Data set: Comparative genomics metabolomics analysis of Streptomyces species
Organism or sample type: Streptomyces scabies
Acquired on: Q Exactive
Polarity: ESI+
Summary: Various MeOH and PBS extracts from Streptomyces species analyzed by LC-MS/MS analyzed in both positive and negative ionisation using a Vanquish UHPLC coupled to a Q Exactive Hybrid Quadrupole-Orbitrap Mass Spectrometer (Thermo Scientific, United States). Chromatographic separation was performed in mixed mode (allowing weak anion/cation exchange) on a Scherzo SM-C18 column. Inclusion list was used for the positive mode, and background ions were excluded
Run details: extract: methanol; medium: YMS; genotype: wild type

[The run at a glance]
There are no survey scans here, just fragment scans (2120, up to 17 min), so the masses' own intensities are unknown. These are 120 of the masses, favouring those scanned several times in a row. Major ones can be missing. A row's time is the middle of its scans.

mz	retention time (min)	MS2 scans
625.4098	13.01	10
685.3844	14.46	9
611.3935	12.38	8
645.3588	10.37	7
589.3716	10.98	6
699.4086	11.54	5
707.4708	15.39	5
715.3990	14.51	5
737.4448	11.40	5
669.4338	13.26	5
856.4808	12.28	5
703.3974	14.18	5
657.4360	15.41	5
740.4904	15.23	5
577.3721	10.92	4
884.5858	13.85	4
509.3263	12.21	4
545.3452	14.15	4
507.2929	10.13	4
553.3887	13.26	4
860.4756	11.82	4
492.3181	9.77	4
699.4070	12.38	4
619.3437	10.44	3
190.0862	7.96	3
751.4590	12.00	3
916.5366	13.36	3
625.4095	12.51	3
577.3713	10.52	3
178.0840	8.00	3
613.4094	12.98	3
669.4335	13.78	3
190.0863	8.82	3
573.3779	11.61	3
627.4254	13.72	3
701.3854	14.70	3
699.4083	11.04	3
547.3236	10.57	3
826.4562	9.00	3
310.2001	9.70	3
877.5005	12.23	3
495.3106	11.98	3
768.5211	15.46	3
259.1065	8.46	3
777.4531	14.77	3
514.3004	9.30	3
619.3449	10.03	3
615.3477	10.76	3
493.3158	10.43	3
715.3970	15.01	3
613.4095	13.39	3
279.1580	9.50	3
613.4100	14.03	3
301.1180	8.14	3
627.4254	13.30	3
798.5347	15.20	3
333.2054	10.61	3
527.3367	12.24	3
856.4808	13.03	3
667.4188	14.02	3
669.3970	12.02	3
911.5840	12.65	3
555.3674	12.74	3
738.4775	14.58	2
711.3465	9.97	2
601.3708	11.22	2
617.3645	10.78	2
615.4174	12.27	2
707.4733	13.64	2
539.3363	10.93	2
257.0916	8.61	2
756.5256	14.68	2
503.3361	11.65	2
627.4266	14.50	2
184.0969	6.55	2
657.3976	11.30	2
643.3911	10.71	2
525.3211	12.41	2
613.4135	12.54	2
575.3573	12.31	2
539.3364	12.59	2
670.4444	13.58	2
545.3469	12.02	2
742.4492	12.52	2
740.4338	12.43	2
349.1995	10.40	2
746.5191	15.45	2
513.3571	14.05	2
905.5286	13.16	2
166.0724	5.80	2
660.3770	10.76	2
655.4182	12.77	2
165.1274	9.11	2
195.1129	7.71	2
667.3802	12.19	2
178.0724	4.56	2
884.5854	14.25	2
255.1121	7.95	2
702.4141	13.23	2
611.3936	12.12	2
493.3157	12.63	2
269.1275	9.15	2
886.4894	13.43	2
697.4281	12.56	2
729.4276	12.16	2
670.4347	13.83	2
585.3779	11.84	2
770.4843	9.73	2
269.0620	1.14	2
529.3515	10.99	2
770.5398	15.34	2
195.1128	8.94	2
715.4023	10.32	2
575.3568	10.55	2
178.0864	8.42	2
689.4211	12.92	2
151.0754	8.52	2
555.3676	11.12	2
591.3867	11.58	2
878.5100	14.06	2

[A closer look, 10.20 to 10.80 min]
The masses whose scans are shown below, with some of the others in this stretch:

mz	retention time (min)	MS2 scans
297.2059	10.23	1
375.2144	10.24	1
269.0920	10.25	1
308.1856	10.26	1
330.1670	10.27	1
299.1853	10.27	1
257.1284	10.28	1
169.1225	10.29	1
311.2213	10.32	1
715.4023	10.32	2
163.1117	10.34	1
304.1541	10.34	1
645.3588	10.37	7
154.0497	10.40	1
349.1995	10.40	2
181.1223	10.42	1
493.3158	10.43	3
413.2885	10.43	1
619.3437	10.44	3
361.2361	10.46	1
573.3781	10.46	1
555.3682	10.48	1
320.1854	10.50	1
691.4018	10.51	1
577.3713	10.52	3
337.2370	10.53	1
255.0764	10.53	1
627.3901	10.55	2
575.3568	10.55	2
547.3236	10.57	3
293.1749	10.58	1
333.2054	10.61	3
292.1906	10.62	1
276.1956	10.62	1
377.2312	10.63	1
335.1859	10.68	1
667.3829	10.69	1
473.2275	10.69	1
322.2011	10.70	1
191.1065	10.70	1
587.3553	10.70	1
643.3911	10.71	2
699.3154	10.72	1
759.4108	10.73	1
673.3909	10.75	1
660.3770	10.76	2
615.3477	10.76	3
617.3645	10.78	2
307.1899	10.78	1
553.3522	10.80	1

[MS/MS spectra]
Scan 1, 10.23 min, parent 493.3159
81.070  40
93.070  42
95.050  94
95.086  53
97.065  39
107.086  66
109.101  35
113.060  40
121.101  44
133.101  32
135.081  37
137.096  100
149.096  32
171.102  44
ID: The ion is C28H45O7+. A better scan would help confirm this. Estimated probability 0.95.
Peak formulas, by exact mass: 171.102: C9H15O3+; 149.096: C10H13O+; 137.096: C9H13O+; 135.081: C9H11O+; 133.101: C10H13+; 121.101: C9H13+; 113.060: C6H9O2+; 109.101: C8H13+; 107.086: C8H11+; 97.065: C6H9O+; 95.086: C7H11+; 95.050: C6H7O+; 93.070: C7H9+; 81.070: C6H9+

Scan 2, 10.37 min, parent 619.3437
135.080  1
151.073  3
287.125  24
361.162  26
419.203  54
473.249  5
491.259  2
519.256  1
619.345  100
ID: C32H52NaO10+; most likely C32H52O10 as [M+Na]+. No structure assigned.

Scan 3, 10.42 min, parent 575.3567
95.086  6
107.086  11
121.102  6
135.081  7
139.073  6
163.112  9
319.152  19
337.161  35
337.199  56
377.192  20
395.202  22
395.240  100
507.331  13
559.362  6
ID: Small ions: 163.112 C11H15O+, 135.081 C9H11O+, 121.102 C9H13+, 107.086 C8H11+, 95.086 C7H11+. Formula: undetermined. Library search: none.

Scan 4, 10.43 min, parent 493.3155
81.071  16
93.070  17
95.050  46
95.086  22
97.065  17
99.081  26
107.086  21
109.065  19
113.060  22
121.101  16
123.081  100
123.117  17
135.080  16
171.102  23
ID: C28H45O7+; most likely C28H44O7 as [M+H]+. No structure assigned. Estimated probability 0.83.
Peak formulas, by exact mass: 171.102: C9H15O3+; 135.080: C9H11O+; 123.117: C9H15+; 123.081: C8H11O+; 121.101: C9H13+; 113.060: C6H9O2+; 109.065: C7H9O+; 107.086: C8H11+; 99.081: C6H11O+; 97.065: C6H9O+; 95.086: C7H11+; 95.050: C6H7O+; 93.070: C7H9+; 81.071: C6H9+

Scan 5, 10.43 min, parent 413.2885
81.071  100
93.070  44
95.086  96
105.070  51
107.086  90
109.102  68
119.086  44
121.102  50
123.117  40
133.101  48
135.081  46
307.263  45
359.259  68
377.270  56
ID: Neutral losses: 3 H2O to 359.259. Small ions: 135.081 C9H11O+, 133.101 C10H13+, 123.117 C9H15+, 121.102 C9H13+, 119.086 C9H11+, 109.102 C8H13+, 107.086 C8H11+, 105.070 C8H9+, 95.086 C7H11+, 93.070 C7H9+. Formula: undetermined. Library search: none.

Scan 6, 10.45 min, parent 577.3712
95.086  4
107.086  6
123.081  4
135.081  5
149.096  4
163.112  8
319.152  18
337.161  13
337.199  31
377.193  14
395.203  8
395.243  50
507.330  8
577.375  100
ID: Best ion formula, uncertain: C33H53O8+. A better scan would help confirm this.

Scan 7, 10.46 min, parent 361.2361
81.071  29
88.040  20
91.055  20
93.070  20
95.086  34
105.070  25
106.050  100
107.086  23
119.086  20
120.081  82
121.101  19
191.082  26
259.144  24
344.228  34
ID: Small ions: 121.101 C9H13+, 120.081 C8H10N+, 119.086 C9H11+, 107.086 C8H11+, 106.050 C3H8NO3+, 105.070 C8H9+, 95.086 C7H11+, 93.070 C7H9+, 91.055 C7H7+. Formula: undetermined. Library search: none.

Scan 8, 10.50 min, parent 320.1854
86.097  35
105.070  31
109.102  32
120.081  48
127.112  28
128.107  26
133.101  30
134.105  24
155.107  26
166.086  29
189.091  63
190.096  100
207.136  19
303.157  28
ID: C18H26NO4+; most likely C18H25NO4 as [M+H]+. No structure assigned. Estimated probability 0.96. Class: Carboxylic acids and derivatives.
Peak formulas, by exact mass: 189.091: C12H13O2+; 166.086: C9H12NO2+; 155.107: C9H15O2+; 133.101: C10H13+; 128.107: C7H14NO+; 127.112: C8H15O+; 120.081: C8H10N+; 109.102: C8H13+; 105.070: C8H9+; 86.097: C5H12N+

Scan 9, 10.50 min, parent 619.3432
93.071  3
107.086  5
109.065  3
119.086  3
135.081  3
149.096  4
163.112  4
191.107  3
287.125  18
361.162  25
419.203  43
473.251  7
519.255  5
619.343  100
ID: C32H52NaO10+; most likely C32H52O10 as [M+Na]+. No structure assigned. A better scan would help confirm this. Estimated probability 0.76.
Peak formulas, by exact mass: 619.343: precursor; 473.251: C25H38NaO7+; 361.162: C18H26NaO6+; 287.125: C15H20NaO4+; 191.107: C12H15O2+; 163.112: C11H15O+; 149.096: C10H13O+; 135.081: C9H11O+; 119.086: C9H11+; 109.065: C7H9O+; 107.086: C8H11+; 93.071: C7H9+

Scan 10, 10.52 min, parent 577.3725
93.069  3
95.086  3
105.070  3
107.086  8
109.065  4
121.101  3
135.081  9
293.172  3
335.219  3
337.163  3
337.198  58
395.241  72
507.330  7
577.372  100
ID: Small ions: 135.081 C9H11O+, 107.086 C8H11+. Formula: undetermined. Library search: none.

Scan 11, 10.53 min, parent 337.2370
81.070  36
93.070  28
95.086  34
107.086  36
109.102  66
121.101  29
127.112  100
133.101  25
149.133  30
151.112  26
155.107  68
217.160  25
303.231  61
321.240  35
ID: Small ions: 155.107 C9H15O2+, 151.112 C10H15O+, 149.133 C11H17+, 133.101 C10H13+, 127.112 C8H15O+, 121.101 C9H13+, 109.102 C8H13+, 107.086 C8H11+, 95.086 C7H11+, 93.070 C7H9+, 81.070 C6H9+. Formula: undetermined. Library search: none.

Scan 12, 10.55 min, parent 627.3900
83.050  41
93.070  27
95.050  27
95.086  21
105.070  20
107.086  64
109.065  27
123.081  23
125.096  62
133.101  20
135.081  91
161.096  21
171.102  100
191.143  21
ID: Small ions: 171.102 C9H15O3+, 135.081 C9H11O+, 133.101 C10H13+, 125.096 C8H13O+, 123.081 C8H11O+, 109.065 C7H9O+, 107.086 C8H11+, 105.070 C8H9+, 95.086 C7H11+, 95.050 C6H7O+, 93.070 C7H9+. Formula candidates: C37H55O8+, score 0.25. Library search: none. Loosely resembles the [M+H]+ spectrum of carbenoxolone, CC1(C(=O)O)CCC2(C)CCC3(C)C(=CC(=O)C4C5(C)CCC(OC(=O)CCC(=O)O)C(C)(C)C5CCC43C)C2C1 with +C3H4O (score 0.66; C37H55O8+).

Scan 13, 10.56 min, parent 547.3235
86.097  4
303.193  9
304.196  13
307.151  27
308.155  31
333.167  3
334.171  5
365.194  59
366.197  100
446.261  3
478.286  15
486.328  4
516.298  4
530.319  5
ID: Best ion formula, uncertain: C29H48NaO8+. This ion alone may not settle the call. Some main peaks are unassigned, so the spectrum may be mixed.

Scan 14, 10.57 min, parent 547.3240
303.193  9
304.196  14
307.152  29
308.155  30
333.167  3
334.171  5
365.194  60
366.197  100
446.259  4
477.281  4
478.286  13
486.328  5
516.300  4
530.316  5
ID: Best ion formula, uncertain: C29H48NaO8+. This ion alone may not settle the call. Some main peaks are unassigned, so the spectrum may be mixed.

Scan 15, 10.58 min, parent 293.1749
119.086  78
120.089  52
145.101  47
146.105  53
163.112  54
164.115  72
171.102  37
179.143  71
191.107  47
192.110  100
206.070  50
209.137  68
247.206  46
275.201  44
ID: The ion is C17H25O4+. A better scan would help confirm this. Estimated probability 0.97.
Peak formulas, by exact mass: 191.107: C12H15O2+; 179.143: C12H19O+; 171.102: C9H15O3+; 163.112: C11H15O+; 145.101: C11H13+; 119.086: C9H11+

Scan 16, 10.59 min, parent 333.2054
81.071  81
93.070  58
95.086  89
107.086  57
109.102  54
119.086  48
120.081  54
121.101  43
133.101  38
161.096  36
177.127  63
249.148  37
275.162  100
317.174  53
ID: Small ions: 161.096 C11H13O+, 133.101 C10H13+, 121.101 C9H13+, 120.081 C8H10N+, 119.086 C9H11+, 109.102 C8H13+, 107.086 C8H11+, 95.086 C7H11+, 93.070 C7H9+. Formula: undetermined. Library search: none.

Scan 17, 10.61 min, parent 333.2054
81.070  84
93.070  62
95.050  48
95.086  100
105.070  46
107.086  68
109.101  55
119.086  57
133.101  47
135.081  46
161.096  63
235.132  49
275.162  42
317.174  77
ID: Small ions: 161.096 C11H13O+, 135.081 C9H11O+, 133.101 C10H13+, 119.086 C9H11+, 109.101 C8H13+, 107.086 C8H11+, 105.070 C8H9+, 95.086 C7H11+, 95.050 C6H7O+, 93.070 C7H9+, 81.070 C6H9+. Formula: undetermined. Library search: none.

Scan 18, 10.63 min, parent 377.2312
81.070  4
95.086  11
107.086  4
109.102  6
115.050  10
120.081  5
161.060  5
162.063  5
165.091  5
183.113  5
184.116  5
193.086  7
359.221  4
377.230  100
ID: Neutral losses: H2O to 359.221. Small ions: 120.081 C8H10N+, 115.050 C4H7N2O2+, 109.102 C8H13+, 107.086 C8H11+, 95.086 C7H11+, 81.070 C6H9+. Formula candidates: C17H34ClN4O3+, score 0.10. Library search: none.

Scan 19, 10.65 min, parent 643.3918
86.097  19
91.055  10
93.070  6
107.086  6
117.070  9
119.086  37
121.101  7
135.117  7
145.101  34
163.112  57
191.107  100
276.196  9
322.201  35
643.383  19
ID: Small ions: 163.112 C11H15O+, 145.101 C11H13+, 135.117 C10H15+, 121.101 C9H13+, 119.086 C9H11+, 117.070 C9H9+, 107.086 C8H11+, 93.070 C7H9+, 91.055 C7H7+, 86.097 C5H12N+. Formula: undetermined. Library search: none.

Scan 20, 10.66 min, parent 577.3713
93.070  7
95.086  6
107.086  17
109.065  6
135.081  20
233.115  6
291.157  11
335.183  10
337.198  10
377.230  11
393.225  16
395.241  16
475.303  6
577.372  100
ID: Small ions: 135.081 C9H11O+, 109.065 C7H9O+, 107.086 C8H11+, 95.086 C7H11+, 93.070 C7H9+. Formula candidates: C31H54NaO8+, score 0.46. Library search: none.

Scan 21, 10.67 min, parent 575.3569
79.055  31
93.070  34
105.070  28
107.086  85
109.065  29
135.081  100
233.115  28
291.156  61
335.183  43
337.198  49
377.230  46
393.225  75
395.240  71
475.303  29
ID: Small ions: 135.081 C9H11O+, 109.065 C7H9O+, 107.086 C8H11+, 105.070 C8H9+, 93.070 C7H9+. Formula candidates: C31H52NaO8+, score 0.08. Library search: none.

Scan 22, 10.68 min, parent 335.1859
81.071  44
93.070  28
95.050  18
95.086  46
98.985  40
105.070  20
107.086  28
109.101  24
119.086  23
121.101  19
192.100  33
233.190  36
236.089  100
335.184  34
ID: The ion is C19H27O5+. This ion alone may not settle the call. Estimated probability 0.92.
Peak formulas, by exact mass: 335.184: precursor; 233.190: C16H25O+; 121.101: C9H13+; 119.086: C9H11+; 109.101: C8H13+; 107.086: C8H11+; 105.070: C8H9+; 95.086: C7H11+; 95.050: C6H7O+; 93.070: C7H9+; 81.071: C6H9+

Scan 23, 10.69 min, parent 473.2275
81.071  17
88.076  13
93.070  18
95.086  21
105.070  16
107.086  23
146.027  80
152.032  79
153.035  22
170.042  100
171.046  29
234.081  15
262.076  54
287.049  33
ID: Small ions: 107.086 C8H11+, 105.070 C8H9+, 95.086 C7H11+, 93.070 C7H9+, 88.076 C4H10NO+. Formula: undetermined. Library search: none.

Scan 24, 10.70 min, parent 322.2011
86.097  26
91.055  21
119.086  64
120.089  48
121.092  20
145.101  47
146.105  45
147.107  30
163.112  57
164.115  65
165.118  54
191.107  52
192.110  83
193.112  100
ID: The ion is C18H28NO4+. Some main peaks are unassigned, so the spectrum may be mixed.

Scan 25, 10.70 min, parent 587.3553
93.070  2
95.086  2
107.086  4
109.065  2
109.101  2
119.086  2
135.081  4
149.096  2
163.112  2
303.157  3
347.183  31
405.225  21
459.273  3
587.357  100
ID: Small ions: 163.112 C11H15O+, 149.096 C10H13O+, 135.081 C9H11O+, 119.086 C9H11+, 109.101 C8H13+, 109.065 C7H9O+, 107.086 C8H11+, 95.086 C7H11+, 93.070 C7H9+. Formula candidates: C27H56O11P+, score 0.41; C32H52NaO8+, score 0.20. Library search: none.

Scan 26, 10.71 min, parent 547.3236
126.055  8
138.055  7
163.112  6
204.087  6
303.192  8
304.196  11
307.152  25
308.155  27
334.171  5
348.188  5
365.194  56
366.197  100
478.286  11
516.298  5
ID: Best ion formula, uncertain: C29H48NaO8+. This ion alone may not settle the call. Some main peaks are unassigned, so the spectrum may be mixed.

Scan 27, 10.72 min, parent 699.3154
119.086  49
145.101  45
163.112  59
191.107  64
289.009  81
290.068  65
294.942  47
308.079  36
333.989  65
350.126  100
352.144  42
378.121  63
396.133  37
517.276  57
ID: Small ions: 163.112 C11H15O+, 145.101 C11H13+, 119.086 C9H11+. Formula: undetermined. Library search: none.

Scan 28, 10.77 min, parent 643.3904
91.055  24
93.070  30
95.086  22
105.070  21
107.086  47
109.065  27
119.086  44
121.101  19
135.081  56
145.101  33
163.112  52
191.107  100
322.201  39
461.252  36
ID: Small ions: 163.112 C11H15O+, 145.101 C11H13+, 135.081 C9H11O+, 121.101 C9H13+, 119.086 C9H11+, 109.065 C7H9O+, 107.086 C8H11+, 105.070 C8H9+, 95.086 C7H11+, 93.070 C7H9+, 91.055 C7H7+. Formula: undetermined. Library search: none.

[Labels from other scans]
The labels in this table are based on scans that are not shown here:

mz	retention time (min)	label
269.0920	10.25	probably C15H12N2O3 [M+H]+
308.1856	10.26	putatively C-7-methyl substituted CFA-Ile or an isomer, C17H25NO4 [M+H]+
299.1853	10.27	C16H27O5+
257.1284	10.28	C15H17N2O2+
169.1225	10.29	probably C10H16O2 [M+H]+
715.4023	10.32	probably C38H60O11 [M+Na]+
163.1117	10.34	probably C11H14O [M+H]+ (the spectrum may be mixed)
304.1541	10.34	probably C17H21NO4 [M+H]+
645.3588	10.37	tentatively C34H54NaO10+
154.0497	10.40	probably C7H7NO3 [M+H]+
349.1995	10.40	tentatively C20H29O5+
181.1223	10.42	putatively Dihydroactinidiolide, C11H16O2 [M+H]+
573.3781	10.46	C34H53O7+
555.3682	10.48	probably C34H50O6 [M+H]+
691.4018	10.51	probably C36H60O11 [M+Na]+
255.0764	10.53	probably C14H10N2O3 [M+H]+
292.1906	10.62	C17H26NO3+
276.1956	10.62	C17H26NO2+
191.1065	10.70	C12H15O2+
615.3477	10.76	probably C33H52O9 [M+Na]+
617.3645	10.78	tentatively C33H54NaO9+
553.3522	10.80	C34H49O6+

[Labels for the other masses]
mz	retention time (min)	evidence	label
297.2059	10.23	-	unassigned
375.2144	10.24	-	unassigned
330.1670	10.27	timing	probably [M+Na]+ of the molecule that gives 308.1856 (putatively C-7-methyl substituted CFA-Ile or an isomer)
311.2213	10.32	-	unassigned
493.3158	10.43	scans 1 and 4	probably C28H44O7 [M+H]+
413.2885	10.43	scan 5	unassigned
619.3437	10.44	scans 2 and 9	probably C32H52O10 [M+Na]+
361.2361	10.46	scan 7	unassigned
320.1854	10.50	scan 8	probably C18H25NO4 [M+H]+
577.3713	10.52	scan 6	tentatively C33H53O8+
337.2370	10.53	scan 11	unassigned
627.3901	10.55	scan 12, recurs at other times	unassigned (perhaps background, or a peak's tail)
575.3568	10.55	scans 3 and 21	unassigned
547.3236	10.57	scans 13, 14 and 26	tentatively C29H48NaO8+ (the spectrum may be mixed)
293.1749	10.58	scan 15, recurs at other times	probably C17H25O4+ (perhaps background, or a peak's tail)
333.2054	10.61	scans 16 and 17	unassigned
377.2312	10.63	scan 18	unassigned
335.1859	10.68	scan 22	probably C19H27O5+
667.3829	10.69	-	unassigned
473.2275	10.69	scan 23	unassigned
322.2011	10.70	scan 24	probably C18H28NO4+ (the spectrum may be mixed)
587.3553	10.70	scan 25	unassigned
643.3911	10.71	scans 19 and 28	unassigned
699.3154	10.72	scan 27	unassigned
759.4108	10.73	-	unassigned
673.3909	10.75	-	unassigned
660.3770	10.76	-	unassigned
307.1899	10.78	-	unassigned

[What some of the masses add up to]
- At 10.26 min, 2 masses probably come from one molecule, putatively C-7-methyl substituted CFA-Ile or an isomer (C17H25NO4): 308.1856 [M+H]+ and 330.1670 [M+Na]+.